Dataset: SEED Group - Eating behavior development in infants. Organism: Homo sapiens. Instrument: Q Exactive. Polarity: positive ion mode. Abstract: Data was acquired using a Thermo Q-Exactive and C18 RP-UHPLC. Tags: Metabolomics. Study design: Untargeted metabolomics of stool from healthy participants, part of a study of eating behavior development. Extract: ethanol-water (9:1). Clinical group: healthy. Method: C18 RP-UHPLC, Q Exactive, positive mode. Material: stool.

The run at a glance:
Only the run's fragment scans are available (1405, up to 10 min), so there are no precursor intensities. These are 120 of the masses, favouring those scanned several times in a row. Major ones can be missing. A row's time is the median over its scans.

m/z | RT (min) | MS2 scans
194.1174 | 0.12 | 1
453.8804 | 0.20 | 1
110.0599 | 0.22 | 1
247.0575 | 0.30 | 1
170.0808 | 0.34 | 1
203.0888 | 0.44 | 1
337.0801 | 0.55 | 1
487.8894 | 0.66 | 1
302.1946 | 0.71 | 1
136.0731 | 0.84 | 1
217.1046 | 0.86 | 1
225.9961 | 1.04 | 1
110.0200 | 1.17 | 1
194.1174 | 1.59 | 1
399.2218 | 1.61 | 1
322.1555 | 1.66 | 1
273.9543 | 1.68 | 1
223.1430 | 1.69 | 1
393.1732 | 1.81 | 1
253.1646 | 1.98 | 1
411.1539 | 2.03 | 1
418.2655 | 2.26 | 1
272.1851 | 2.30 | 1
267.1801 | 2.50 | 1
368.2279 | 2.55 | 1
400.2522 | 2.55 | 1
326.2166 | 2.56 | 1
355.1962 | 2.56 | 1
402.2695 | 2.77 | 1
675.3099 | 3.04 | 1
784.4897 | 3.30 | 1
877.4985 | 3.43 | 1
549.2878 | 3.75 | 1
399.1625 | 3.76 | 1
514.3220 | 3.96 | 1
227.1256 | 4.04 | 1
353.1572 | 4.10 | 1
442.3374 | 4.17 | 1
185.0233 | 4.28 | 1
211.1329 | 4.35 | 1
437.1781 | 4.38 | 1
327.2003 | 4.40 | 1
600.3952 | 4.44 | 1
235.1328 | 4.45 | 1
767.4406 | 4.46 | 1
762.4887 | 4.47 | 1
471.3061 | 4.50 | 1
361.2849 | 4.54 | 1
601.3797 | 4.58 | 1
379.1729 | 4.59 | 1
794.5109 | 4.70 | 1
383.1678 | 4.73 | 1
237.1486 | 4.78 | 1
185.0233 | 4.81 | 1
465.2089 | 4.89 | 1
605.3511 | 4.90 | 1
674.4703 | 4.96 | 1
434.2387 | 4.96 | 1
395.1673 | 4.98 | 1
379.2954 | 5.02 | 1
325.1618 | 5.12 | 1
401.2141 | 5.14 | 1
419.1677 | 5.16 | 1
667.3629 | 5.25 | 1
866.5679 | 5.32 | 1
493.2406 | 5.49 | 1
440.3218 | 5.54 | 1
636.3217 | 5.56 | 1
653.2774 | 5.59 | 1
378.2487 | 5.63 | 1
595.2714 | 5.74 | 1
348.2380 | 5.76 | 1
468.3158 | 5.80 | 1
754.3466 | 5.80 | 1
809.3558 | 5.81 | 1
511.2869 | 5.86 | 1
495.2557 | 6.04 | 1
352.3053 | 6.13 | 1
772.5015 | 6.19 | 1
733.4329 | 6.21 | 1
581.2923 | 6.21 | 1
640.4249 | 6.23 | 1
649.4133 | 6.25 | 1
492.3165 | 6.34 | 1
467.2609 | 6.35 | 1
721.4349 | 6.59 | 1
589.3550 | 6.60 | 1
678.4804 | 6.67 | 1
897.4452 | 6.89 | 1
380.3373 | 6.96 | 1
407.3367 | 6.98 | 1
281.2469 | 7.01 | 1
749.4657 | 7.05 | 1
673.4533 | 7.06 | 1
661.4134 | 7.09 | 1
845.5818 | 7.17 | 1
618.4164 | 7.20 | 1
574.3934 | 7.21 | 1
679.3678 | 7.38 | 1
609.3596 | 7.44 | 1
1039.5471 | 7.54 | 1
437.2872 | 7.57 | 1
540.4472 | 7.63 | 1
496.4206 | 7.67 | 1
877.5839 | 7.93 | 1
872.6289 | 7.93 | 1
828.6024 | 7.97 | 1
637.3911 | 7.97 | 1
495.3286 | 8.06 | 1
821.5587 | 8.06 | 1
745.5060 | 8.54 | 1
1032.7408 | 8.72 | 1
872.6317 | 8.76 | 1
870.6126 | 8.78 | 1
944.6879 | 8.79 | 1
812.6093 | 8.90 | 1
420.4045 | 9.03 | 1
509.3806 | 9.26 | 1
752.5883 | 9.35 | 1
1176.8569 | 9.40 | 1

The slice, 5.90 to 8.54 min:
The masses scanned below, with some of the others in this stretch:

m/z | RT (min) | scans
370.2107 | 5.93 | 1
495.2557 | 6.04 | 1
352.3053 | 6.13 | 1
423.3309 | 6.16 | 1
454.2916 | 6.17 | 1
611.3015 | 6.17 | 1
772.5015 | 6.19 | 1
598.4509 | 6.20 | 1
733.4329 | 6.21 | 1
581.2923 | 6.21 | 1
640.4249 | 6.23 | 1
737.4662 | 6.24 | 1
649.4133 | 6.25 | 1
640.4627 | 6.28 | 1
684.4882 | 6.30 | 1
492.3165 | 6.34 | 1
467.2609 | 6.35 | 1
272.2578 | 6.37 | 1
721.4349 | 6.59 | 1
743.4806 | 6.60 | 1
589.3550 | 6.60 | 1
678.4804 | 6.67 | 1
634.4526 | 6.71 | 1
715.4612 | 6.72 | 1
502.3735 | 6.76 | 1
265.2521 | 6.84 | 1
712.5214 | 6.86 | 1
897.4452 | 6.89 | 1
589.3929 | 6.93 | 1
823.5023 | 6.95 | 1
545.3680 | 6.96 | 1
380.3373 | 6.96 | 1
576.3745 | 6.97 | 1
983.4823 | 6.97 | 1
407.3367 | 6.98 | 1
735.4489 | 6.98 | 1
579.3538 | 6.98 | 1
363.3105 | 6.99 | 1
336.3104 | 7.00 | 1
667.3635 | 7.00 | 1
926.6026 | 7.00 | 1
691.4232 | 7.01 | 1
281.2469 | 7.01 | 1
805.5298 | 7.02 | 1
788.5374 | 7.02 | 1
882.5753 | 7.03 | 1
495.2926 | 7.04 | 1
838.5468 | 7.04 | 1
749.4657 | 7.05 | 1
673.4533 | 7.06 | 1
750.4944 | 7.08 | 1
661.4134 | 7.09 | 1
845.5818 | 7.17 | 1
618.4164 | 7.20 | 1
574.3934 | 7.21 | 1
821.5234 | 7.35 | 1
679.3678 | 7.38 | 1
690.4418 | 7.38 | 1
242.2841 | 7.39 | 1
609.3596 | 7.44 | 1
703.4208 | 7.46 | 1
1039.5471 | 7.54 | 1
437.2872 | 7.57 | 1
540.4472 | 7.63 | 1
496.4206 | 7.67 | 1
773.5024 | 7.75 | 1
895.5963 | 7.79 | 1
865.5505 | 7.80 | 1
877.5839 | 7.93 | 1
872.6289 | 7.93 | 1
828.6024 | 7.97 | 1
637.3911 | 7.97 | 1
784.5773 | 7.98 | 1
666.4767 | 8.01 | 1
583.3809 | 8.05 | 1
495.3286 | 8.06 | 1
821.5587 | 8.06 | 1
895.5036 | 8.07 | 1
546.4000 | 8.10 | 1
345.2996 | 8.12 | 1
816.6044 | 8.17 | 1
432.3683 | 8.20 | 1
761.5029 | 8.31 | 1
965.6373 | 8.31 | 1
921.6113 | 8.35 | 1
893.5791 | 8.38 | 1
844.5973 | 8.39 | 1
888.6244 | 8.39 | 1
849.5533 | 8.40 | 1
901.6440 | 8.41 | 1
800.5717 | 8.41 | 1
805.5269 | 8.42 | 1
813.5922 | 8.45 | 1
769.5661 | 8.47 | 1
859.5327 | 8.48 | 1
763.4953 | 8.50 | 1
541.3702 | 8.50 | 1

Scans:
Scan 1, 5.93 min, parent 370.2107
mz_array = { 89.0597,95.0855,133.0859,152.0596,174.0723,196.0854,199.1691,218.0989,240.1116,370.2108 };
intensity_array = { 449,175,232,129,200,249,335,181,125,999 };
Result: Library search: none. No formula scored well. Fragments with one fitting formula: 95.0855 C7H11+, 89.0597 C4H9O2+. Often a marker: 89.0597 (polyethylene glycol unit); isomers are possible.

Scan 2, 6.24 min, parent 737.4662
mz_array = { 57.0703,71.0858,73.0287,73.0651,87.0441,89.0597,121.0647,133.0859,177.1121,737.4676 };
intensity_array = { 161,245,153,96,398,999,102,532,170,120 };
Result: Likely formula C35H70O14 ([M+Na]+, ion C35H70NaO14+). Likely class: Fatty Acyls. Another ion of the same compound would help confirm this.
Annotated peaks:
57.0703 C4H9+
71.0858 C5H11+
73.0287 C3H5O2+
73.0651 C4H9O+
87.0441 C4H7O2+
89.0597 C4H9O2+
121.0647 C8H9O+
177.1121 C8H17O4+
737.4676 C35H70NaO14+ (precursor)

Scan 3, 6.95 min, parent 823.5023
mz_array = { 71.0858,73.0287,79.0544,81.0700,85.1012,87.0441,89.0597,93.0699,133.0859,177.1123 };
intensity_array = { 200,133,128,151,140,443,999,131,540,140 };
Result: Likely formula C39H76O16 ([M+Na]+, ion C39H76NaO16+). Another ion of the same compound would help confirm this.
Annotated peaks:
71.0858 C5H11+
73.0287 C3H5O2+
79.0544 C6H7+
81.0700 C6H9+
85.1012 C6H13+
87.0441 C4H7O2+
89.0597 C4H9O2+
93.0699 C7H9+
177.1123 C8H17O4+

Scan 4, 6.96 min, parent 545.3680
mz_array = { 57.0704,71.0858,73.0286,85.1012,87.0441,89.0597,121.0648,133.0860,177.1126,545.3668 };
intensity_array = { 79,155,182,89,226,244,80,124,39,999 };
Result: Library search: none. Ranked ion formulas (unconfirmed): C29H53O9+, score 0.80. Top candidate: [M+H]+ of C29H52O9. Under C29H53O9+: assigned ions: 177.1126 C8H17O4+, 121.0648 C8H9O+, 89.0597 C4H9O2+, 87.0441 C4H7O2+, 85.1012 C6H13+, 73.0286 C3H5O2+, 71.0858 C5H11+, 57.0704 C4H9+.

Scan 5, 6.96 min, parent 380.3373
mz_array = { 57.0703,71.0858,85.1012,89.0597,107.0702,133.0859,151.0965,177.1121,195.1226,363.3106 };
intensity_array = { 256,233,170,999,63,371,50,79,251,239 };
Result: Likely 3,6,9,12-Tetraoxatetracosan-1-ol, CCCCCCCCCCCCOCCOCCOCCOCCO or a close isomer (C20H42O5, [M+NH4]+). Likely class: Organooxygen compounds.
Annotated peaks:
57.0703 C4H9+
71.0858 C5H11+
85.1012 C6H13+
107.0702 C4H11O3+
151.0965 C6H15O4+
195.1226 C8H19O5+
363.3106 C20H43O5+ (NH3 lost)

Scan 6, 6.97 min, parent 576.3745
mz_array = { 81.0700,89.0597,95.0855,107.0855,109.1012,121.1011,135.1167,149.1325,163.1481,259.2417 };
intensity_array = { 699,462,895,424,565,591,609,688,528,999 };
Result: Likely formula C29H50O10 ([M+NH4]+, ion C29H54NO10+).
Annotated peaks:
81.0700 C6H9+
89.0597 C4H9O2+
95.0855 C7H11+
107.0855 C8H11+
109.1012 C8H13+
121.1011 C9H13+
135.1167 C10H15+
149.1325 C11H17+
163.1481 C12H19+
259.2417 C19H31+

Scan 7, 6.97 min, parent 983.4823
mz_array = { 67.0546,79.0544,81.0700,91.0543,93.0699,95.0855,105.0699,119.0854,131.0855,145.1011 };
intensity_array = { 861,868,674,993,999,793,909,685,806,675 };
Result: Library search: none. No formula scored well. Fragments with one fitting formula: 145.1011 C11H13+, 131.0855 C10H11+, 119.0854 C9H11+, 105.0699 C8H9+, 95.0855 C7H11+, 93.0699 C7H9+, 91.0543 C7H7+, 81.0700 C6H9+, 79.0544 C6H7+, 67.0546 C5H7+. Often a marker: 91.0543 (benzyl or tropylium); isomers are possible.

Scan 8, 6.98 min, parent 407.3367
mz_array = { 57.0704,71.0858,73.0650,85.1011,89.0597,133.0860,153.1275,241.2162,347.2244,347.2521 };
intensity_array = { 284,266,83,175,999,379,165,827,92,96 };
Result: Likely Laureth-5, CCCCCCCCCCCCOCCOCCOCCOCCOCCO or a close isomer (C22H46O6, [M+H]+). Likely class: Organooxygen compounds.
Annotated peaks:
57.0704 C4H9+
71.0858 C5H11+
73.0650 C4H9O+
85.1011 C6H13+
153.1275 C10H17O+

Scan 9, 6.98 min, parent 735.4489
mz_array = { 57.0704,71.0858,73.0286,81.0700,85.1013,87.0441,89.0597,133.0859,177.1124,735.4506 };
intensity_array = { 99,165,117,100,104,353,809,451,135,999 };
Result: Ion formula probably C35H68NaO14+. Another ion of the same compound would help confirm this.
Annotated peaks:
57.0704 C4H9+
71.0858 C5H11+
73.0286 C3H5O2+
81.0700 C6H9+
85.1013 C6H13+
87.0441 C4H7O2+
89.0597 C4H9O2+
177.1124 C8H17O4+
735.4506 C35H68NaO14+ (precursor)

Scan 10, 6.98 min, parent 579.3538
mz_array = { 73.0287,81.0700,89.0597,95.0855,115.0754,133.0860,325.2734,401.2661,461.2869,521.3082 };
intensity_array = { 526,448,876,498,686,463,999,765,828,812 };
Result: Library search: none. No formula scored well. Fragments with one fitting formula: 115.0754 C6H11O2+, 95.0855 C7H11+, 89.0597 C4H9O2+, 81.0700 C6H9+, 73.0287 C3H5O2+. Often a marker: 89.0597 (polyethylene glycol unit); isomers are possible.

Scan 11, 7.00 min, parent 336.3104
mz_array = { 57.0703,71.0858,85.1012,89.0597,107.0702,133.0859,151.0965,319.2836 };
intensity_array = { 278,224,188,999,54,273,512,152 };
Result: Likely Triethylene Glycol Monododecyl Ether, CCCCCCCCCCCCOCCOCCOCCO or a close isomer (C18H38O4, [M+NH4]+). Likely class: Organooxygen compounds.
Annotated peaks:
57.0703 C4H9+
71.0858 C5H11+
85.1012 C6H13+
107.0702 C4H11O3+
151.0965 C6H15O4+
319.2836 C18H39O4+ (NH3 lost)

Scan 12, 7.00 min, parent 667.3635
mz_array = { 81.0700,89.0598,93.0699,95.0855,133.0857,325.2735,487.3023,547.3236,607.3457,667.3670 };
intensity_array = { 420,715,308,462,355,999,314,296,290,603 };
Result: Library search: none. Ranked ion formulas (unconfirmed): C30H55N2O14+, score 0.16. Losses from the precursor: C6H12O6 to 487.3023. Fragments with one fitting formula: 95.0855 C7H11+, 93.0699 C7H9+, 89.0598 C4H9O2+, 81.0700 C6H9+. Often a marker: 89.0598 (polyethylene glycol unit); isomers are possible.

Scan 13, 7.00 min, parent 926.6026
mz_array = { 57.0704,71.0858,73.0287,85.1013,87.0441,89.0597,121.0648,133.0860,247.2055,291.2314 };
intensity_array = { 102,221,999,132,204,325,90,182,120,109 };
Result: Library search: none. No formula scored well. Fragments with one fitting formula: 121.0648 C8H9O+, 89.0597 C4H9O2+, 87.0441 C4H7O2+, 85.1013 C6H13+, 73.0287 C3H5O2+, 71.0858 C5H11+, 57.0704 C4H9+. Often a marker: 89.0597 (polyethylene glycol unit); isomers are possible.

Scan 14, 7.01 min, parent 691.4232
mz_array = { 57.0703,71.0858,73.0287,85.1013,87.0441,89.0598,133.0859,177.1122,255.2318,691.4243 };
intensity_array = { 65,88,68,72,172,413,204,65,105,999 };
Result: Likely formula C33H64O13 ([M+Na]+, ion C33H64NaO13+). Likely class: Carboxylic acids and derivatives. Another ion of the same compound would help confirm this.
Annotated peaks:
57.0703 C4H9+
71.0858 C5H11+
73.0287 C3H5O2+
85.1013 C6H13+
87.0441 C4H7O2+
89.0598 C4H9O2+
177.1122 C8H17O4+
255.2318 C16H31O2+
691.4243 C33H64NaO13+ (precursor)

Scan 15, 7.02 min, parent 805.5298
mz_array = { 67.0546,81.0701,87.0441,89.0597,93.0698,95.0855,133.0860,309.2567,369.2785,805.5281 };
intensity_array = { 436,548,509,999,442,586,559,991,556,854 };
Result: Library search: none. No formula scored well. Fragments with one fitting formula: 95.0855 C7H11+, 93.0698 C7H9+, 89.0597 C4H9O2+, 87.0441 C4H7O2+, 81.0701 C6H9+, 67.0546 C5H7+. Often a marker: 89.0597 (polyethylene glycol unit); isomers are possible.

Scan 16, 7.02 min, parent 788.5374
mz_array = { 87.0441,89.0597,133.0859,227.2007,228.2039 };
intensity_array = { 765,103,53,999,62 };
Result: [M+NH4]+ of C38H74O15; a weak lead is CCCCCCCCCCCC(=O)OCCOCCOCCOCCOCCOCCOCCOCCOCCOCCOCCOCCOC(C)=O or something close to it.
Possible structures for C38H74O15 [M+NH4]+ (probability):
0.42 CCCCCCCCCCCC(=O)OCCOCCOCCOCCOCCOCCOCCOCCOCCOCCOCCOCCOC(C)=O
0.03 CCCCCCCCCCCC(=O)OCCOCCOCCOCCOCCOCCOCCOCCOCCOCCOCCOCCC(=O)OC
0.55 other
Annotated peaks:
87.0441 C4H7O2+
89.0597 C4H9O2+
227.2007 C14H27O2+

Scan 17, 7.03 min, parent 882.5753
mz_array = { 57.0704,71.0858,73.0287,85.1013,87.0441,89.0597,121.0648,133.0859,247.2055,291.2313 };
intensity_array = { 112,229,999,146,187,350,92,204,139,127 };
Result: Ion formula probably C44H84NO16+. This spectrum alone may not be enough to confirm it.
Annotated peaks:
57.0704 C4H9+
71.0858 C5H11+
73.0287 C3H5O2+
85.1013 C6H13+
87.0441 C4H7O2+
89.0597 C4H9O2+
121.0648 C8H9O+
247.2055 C17H27O+
291.2313 C19H31O2+

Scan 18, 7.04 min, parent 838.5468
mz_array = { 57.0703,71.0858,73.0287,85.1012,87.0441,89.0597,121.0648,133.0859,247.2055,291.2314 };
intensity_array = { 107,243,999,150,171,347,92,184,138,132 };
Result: Likely formula C42H76O15 ([M+NH4]+, ion C42H80NO15+). A better scan would help confirm this.
Possible structures for C42H76O15 [M+NH4]+ (probability):
0.22 CCCCCCCCCc1ccc(OCCOCCOCCOCCOCCOCCOCCOCCOCCOCCOCCOCCOCCC(=O)O)cc1
0.03 CCCCCCCCCc1ccc(OCCOCCOCCOCCOCCOCCOCCOCCOCCOCCOCCOCCOCC(=O)OC)cc1
0.75 other
Annotated peaks:
57.0703 C4H9+
71.0858 C5H11+
73.0287 C3H5O2+
85.1012 C6H13+
87.0441 C4H7O2+
89.0597 C4H9O2+
121.0648 C8H9O+
247.2055 C17H27O+
291.2314 C19H31O2+

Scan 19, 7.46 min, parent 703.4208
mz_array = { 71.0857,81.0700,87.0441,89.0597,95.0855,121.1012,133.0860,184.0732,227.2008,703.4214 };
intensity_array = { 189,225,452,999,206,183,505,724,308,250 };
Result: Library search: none. No formula scored well. Fragments with one fitting formula: 121.1012 C9H13+, 95.0855 C7H11+, 89.0597 C4H9O2+, 87.0441 C4H7O2+, 81.0700 C6H9+, 71.0857 C5H11+. Often a marker: 89.0597 (polyethylene glycol unit); isomers are possible.

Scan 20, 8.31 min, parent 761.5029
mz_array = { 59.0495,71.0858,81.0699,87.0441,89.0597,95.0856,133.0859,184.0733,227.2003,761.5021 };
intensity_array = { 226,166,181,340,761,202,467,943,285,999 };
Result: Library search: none. No formula scored well. Fragments with one fitting formula: 95.0856 C7H11+, 89.0597 C4H9O2+, 87.0441 C4H7O2+, 81.0699 C6H9+, 71.0858 C5H11+, 59.0495 C3H7O+. Often a marker: 89.0597 (polyethylene glycol unit); isomers are possible.

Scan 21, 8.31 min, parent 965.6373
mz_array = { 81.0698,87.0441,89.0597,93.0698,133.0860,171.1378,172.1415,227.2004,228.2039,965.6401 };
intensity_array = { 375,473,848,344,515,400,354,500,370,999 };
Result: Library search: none. No formula scored well. Fragments with one fitting formula: 93.0698 C7H9+, 89.0597 C4H9O2+, 87.0441 C4H7O2+, 81.0698 C6H9+. Often a marker: 89.0597 (polyethylene glycol unit); isomers are possible.

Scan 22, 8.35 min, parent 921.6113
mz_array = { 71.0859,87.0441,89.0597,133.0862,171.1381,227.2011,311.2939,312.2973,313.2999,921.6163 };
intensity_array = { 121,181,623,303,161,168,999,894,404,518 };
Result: Likely formula C46H90O16 ([M+Na]+, ion C46H90NaO16+). Another ion of the same compound would help confirm this.
Annotated peaks:
71.0859 C5H11+
87.0441 C4H7O2+
89.0597 C4H9O2+
171.1381 C10H19O2+
227.2011 C14H27O2+
311.2939 C20H39O2+
921.6163 C46H90NaO16+ (precursor)

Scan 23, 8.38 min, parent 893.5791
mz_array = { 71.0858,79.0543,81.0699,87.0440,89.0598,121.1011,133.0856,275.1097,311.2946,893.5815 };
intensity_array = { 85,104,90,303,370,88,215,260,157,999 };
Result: [M+Na]+ of C44H86O16; a weak lead is CCCCCCCCCCCCCCCCCC(=O)OCCOCCOCCOCCOCCOCCOCCOCCOCCOCCOCCOCCOCC(=O)O or something close to it. Likely class: Carboxylic acids and derivatives. Another ion of the same compound would help confirm this.
Annotated peaks:
71.0858 C5H11+
79.0543 C6H7+
81.0699 C6H9+
87.0440 C4H7O2+
89.0598 C4H9O2+
121.1011 C9H13+
275.1097 C10H20NaO7+
311.2946 C20H39O2+
893.5815 C44H86NaO16+ (precursor)

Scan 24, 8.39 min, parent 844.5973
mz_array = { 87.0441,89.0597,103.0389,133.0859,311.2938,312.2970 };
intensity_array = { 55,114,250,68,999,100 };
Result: [M+NH4]+ of C42H82O15; a weak lead is CCCCCCCCCCCCCCCCCC(=O)OCCOCCOCCOCCOCCOCCOCCOCCOCCOCCOCCOCC(=O)O or something close to it. Likely class: Carboxylic acids and derivatives.
Annotated peaks:
87.0441 C4H7O2+
89.0597 C4H9O2+
103.0389 C4H7O3+
311.2938 C20H39O2+

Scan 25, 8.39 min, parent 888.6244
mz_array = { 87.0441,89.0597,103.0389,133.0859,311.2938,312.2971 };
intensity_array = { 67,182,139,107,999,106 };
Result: Elutes with scan 23, and the two masses fit one molecule, C44H86O16, as [M+Na]+ there and [M+NH4]+ here. [M+NH4]+ of C44H86O16; a weak lead is CCCCCCCCCCCCCCCCCC(=O)OCCOCCOCCOCCOCCOCCOCCOCCOCCOCCOCCOCCOCC(=O)O or something close to it. Likely class: Carboxylic acids and derivatives.
Annotated peaks:
87.0441 C4H7O2+
89.0597 C4H9O2+
103.0389 C4H7O3+
311.2938 C20H39O2+

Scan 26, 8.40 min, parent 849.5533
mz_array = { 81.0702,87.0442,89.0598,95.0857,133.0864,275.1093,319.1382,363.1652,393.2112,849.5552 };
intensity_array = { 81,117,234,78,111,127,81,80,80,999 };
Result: Appears at about the same time as scan 24, and together they fit one molecule, C42H82O15, as [M+NH4]+ there and [M+Na]+ here. So this ion is probably C42H82NaO15+.
Annotated peaks:
81.0702 C6H9+
87.0442 C4H7O2+
89.0598 C4H9O2+
95.0857 C7H11+
275.1093 C10H20NaO7+
319.1382 C14H23O8+
363.1652 C16H27O9+
849.5552 C42H82NaO15+ (precursor)

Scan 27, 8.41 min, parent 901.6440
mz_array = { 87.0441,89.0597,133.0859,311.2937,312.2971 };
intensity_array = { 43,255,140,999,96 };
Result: Ion formula probably C46H93O16+.
Possible structures for C46H92O16 [M+H]+ (probability):
0.49 CCCCCCCCCCCCCCCCCC(=O)OCCOCCOCCOCCOCCOCCOCCOCCOCCOCCOCCOCCOCCOCCO
0.51 other
Annotated peaks:
87.0441 C4H7O2+
89.0597 C4H9O2+
311.2937 C20H39O2+

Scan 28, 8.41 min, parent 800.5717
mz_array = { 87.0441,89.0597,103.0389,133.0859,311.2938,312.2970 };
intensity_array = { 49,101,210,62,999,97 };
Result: Likely CCCCCCCCCCCCCCCCCC(=O)OCCOCCOCCOCCOCCOCCOCCOCCOCCOCCOCC(=O)O or a close isomer (C40H78O14, [M+NH4]+). Likely class: Carboxylic acids and derivatives.
Annotated peaks:
87.0441 C4H7O2+
89.0597 C4H9O2+
103.0389 C4H7O3+
311.2938 C20H39O2+

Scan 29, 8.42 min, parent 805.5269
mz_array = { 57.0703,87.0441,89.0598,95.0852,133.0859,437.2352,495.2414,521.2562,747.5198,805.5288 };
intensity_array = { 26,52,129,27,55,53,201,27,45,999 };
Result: Elutes with scan 28, and together they fit one molecule, C40H78O14, as [M+NH4]+ there and [M+Na]+ here. [M+Na]+ of C40H78O14; a weak lead is CCCCCCCCCCCCCCCCCC(=O)OCCOCCOCCOCCOCCOCCOCCOCCOCCOCCOCC(=O)O or something close to it.
Annotated peaks:
57.0703 C4H9+
87.0441 C4H7O2+
89.0598 C4H9O2+
95.0852 C7H11+
437.2352 C18H38NaO10+
521.2562 C22H42NaO12+
747.5198 C38H76NaO12+ (C2H2O2 lost)
805.5288 C40H78NaO14+ (precursor)

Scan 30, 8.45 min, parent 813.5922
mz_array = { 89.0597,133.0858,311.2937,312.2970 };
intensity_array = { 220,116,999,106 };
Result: [M+H]+ of C42H84O14; a weak lead is CCCCCCCCCCCCCCCCCC(=O)OCCOCCOCCOCCOCCOCCOCCOCCOCCOCCOCCOCCO or something close to it. Likely class: Fatty Acyls.
Annotated peaks:
89.0597 C4H9O2+
311.2937 C20H39O2+

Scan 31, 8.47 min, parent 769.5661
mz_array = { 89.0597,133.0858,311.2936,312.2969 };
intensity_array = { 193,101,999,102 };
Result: [M+H]+ of C40H80O13; a weak lead is CCCCCCCCCCCCCCCCCC(=O)OCCOCCOCCOCCOCCOCCOCCOCCOCCOCCOCCO or something close to it.
Annotated peaks:
89.0597 C4H9O2+
311.2936 C20H39O2+

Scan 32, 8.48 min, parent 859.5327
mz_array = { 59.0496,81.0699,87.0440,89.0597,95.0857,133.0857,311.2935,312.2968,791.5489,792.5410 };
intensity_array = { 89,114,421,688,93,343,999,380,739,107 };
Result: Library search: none. No formula scored well. Fragments with one fitting formula: 95.0857 C7H11+, 89.0597 C4H9O2+, 87.0440 C4H7O2+, 81.0699 C6H9+, 59.0496 C3H7O+. Often a marker: 89.0597 (polyethylene glycol unit); isomers are possible.

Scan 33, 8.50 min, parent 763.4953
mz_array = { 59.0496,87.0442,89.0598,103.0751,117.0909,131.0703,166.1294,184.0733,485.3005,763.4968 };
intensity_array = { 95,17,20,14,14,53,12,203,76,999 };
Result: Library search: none. No formula scored well. Fragments with one fitting formula: 131.0703 C6H11O3+, 89.0598 C4H9O2+, 87.0442 C4H7O2+, 59.0496 C3H7O+.

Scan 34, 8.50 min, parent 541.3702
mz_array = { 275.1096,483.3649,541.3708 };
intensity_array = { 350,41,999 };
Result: Likely CCCCCCCCCCCCCCCCCC(=O)OCCOCCOCCOCCOCC(=O)O or a close isomer (C28H54O8, [M+Na]+). Likely class: Carboxylic acids and derivatives.
Annotated peaks:
275.1096 C10H20NaO7+
483.3649 C26H52NaO6+ (C2H2O2 lost)
541.3708 C28H54NaO8+ (precursor)

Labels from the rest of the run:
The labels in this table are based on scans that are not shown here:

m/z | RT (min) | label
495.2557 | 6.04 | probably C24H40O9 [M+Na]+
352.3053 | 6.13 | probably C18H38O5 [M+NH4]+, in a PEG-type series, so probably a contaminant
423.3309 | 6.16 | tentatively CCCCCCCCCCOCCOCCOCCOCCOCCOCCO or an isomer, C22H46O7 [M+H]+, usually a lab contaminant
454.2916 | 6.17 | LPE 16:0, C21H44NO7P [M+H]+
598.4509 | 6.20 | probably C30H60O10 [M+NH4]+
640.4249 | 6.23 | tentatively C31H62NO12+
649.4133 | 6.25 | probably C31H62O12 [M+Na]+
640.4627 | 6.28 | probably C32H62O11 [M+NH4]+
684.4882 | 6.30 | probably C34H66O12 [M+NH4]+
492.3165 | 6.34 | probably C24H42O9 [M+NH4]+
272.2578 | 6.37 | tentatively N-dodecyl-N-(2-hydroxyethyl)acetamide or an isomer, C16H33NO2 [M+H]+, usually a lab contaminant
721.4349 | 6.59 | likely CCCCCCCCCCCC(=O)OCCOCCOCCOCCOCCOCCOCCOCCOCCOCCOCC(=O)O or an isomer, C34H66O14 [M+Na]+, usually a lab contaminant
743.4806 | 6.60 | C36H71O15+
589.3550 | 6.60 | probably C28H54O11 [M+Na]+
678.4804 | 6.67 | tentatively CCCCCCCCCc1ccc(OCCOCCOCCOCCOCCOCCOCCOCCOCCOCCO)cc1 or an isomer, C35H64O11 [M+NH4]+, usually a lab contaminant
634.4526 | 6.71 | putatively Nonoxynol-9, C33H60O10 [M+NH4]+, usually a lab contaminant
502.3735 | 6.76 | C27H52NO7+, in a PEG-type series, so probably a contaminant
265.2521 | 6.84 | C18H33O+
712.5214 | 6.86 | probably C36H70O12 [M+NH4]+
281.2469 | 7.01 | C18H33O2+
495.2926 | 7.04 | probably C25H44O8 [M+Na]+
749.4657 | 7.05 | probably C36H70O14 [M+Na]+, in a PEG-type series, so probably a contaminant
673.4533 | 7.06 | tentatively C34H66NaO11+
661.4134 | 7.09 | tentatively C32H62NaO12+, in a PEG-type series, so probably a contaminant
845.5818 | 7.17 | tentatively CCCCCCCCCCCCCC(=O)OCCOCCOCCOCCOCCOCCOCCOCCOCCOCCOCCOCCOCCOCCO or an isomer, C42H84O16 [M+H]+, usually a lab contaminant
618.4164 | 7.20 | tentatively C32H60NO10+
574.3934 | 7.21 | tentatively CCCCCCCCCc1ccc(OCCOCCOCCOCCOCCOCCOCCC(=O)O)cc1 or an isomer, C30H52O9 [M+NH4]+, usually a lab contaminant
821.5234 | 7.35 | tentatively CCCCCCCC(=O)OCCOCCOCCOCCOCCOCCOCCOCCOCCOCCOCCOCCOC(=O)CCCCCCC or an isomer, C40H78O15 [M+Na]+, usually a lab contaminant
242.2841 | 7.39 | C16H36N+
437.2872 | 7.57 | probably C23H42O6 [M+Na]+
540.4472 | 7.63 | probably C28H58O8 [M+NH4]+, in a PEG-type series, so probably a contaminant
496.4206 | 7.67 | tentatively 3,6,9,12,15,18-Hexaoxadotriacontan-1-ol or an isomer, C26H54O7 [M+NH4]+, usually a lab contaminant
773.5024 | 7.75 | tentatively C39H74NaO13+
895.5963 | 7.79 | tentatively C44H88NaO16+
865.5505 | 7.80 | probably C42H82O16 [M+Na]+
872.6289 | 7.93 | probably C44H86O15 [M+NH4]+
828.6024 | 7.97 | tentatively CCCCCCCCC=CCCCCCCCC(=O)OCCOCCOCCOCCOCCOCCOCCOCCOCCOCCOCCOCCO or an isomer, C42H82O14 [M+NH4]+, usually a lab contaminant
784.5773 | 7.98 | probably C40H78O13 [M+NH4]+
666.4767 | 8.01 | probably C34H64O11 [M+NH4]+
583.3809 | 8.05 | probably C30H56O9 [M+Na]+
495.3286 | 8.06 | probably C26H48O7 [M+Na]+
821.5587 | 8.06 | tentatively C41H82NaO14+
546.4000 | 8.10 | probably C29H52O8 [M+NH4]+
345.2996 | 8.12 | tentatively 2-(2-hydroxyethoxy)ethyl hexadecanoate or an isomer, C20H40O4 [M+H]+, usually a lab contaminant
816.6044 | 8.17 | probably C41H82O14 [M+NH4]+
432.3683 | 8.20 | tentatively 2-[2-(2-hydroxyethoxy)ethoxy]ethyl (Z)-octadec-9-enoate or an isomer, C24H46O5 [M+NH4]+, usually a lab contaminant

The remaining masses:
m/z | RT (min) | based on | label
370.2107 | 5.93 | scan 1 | unknown
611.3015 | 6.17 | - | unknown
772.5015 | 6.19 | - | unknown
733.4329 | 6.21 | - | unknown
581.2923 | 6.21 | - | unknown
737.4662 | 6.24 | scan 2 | probably C35H70O14 [M+Na]+
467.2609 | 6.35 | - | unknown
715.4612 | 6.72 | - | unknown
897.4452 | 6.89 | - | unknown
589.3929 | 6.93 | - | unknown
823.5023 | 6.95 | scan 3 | probably C39H76O16 [M+Na]+
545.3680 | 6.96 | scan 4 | unknown
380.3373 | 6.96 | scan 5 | likely 3,6,9,12-Tetraoxatetracosan-1-ol or an isomer, C20H42O5 [M+NH4]+, usually a lab contaminant
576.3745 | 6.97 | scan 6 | probably C29H50O10 [M+NH4]+
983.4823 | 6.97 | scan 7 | unknown
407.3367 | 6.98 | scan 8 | likely Laureth-5 or an isomer, C22H46O6 [M+H]+, usually a lab contaminant
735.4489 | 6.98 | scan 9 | tentatively C35H68NaO14+
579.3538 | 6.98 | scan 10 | unknown
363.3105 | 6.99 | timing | probably [M+H]+ of the molecule that gives 380.3373 (likely 3,6,9,12-Tetraoxatetracosan-1-ol or an isomer), usually a lab contaminant
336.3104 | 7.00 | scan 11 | likely Triethylene Glycol Monododecyl Ether or an isomer, C18H38O4 [M+NH4]+, usually a lab contaminant
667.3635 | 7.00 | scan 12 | unknown
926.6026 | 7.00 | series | probably an ethoxylated polymer, one of a series 44.026 Da apart in neutral mass
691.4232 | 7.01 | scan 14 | probably C33H64O13 [M+Na]+
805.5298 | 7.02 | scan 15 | unknown
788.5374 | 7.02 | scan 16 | tentatively CCCCCCCCCCCC(=O)OCCOCCOCCOCCOCCOCCOCCOCCOCCOCCOCCOCCOC(C)=O or an isomer, C38H74O15 [M+NH4]+, usually a lab contaminant
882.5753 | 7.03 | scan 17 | tentatively C44H84NO16+, in a PEG-type series, so probably a contaminant
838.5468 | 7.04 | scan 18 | probably C42H76O15 [M+NH4]+, in a PEG-type series, so probably a contaminant
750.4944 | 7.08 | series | probably an ethoxylated polymer, one of a series 44.026 Da apart in neutral mass
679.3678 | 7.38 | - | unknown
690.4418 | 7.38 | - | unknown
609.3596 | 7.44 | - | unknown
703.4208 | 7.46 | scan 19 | unknown
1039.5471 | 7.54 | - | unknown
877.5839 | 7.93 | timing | probably [M+Na]+ of the molecule that gives 872.6289 (C44H86O15)
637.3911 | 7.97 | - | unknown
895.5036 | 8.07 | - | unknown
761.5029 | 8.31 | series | probably an ethoxylated polymer, one of a series 44.026 Da apart in neutral mass
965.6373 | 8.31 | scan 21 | unknown
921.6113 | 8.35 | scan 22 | probably C46H90O16 [M+Na]+
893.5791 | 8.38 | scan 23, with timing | probably [M+Na]+ of the molecule that gives 888.6244 (C44H86O16), usually a lab contaminant
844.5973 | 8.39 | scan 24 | tentatively CCCCCCCCCCCCCCCCCC(=O)OCCOCCOCCOCCOCCOCCOCCOCCOCCOCCOCCOCC(=O)O or an isomer, C42H82O15 [M+NH4]+, usually a lab contaminant
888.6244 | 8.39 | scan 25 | tentatively CCCCCCCCCCCCCCCCCC(=O)OCCOCCOCCOCCOCCOCCOCCOCCOCCOCCOCCOCCOCC(=O)O or an isomer, C44H86O16 [M+NH4]+, usually a lab contaminant
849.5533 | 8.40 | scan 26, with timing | probably [M+Na]+ of the molecule that gives 844.5973 (C42H82O15), usually a lab contaminant
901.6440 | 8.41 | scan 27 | tentatively C46H93O16+
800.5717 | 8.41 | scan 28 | likely CCCCCCCCCCCCCCCCCC(=O)OCCOCCOCCOCCOCCOCCOCCOCCOCCOCCOCC(=O)O or an isomer, C40H78O14 [M+NH4]+, usually a lab contaminant
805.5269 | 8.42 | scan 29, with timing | probably [M+Na]+ of the molecule that gives 800.5717 (C40H78O14), usually a lab contaminant
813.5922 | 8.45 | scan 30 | tentatively CCCCCCCCCCCCCCCCCC(=O)OCCOCCOCCOCCOCCOCCOCCOCCOCCOCCOCCOCCO or an isomer, C42H84O14 [M+H]+, usually a lab contaminant
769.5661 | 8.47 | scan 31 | tentatively CCCCCCCCCCCCCCCCCC(=O)OCCOCCOCCOCCOCCOCCOCCOCCOCCOCCOCCO or an isomer, C40H80O13 [M+H]+, usually a lab contaminant
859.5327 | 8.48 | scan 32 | unknown
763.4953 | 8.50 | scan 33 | unknown
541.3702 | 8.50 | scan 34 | likely CCCCCCCCCCCCCCCCCC(=O)OCCOCCOCCOCCOCC(=O)O or an isomer, C28H54O8 [M+Na]+, usually a lab contaminant

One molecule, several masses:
- At 6.96 min, 2 masses probably come from one molecule, likely 3,6,9,12-Tetraoxatetracosan-1-ol or an isomer (C20H42O5), usually a lab contaminant: 380.3373 [M+NH4]+ and 363.3105 [M+H]+.
- At 7.93 min, 2 masses probably come from one molecule, C44H86O15: 872.6289 [M+NH4]+ and 877.5839 [M+Na]+.
- At 8.39 min, 2 masses probably come from one molecule, tentatively CCCCCCCCCCCCCCCCCC(=O)OCCOCCOCCOCCOCCOCCOCCOCCOCCOCCOCCOCC(=O)O or an isomer (C42H82O15), usually a lab contaminant: 844.5973 [M+NH4]+ and 849.5533 [M+Na]+.
- At 8.39 min, 2 masses probably come from one molecule, tentatively CCCCCCCCCCCCCCCCCC(=O)OCCOCCOCCOCCOCCOCCOCCOCCOCCOCCOCCOCCOCC(=O)O or an isomer (C44H86O16), usually a lab contaminant: 888.6244 [M+NH4]+ and 893.5791 [M+Na]+.
- At 8.41 min, 2 masses probably come from one molecule, likely CCCCCCCCCCCCCCCCCC(=O)OCCOCCOCCOCCOCCOCCOCCOCCOCCOCCOCC(=O)O or an isomer (C40H78O14), usually a lab contaminant: 800.5717 [M+NH4]+ and 805.5269 [M+Na]+.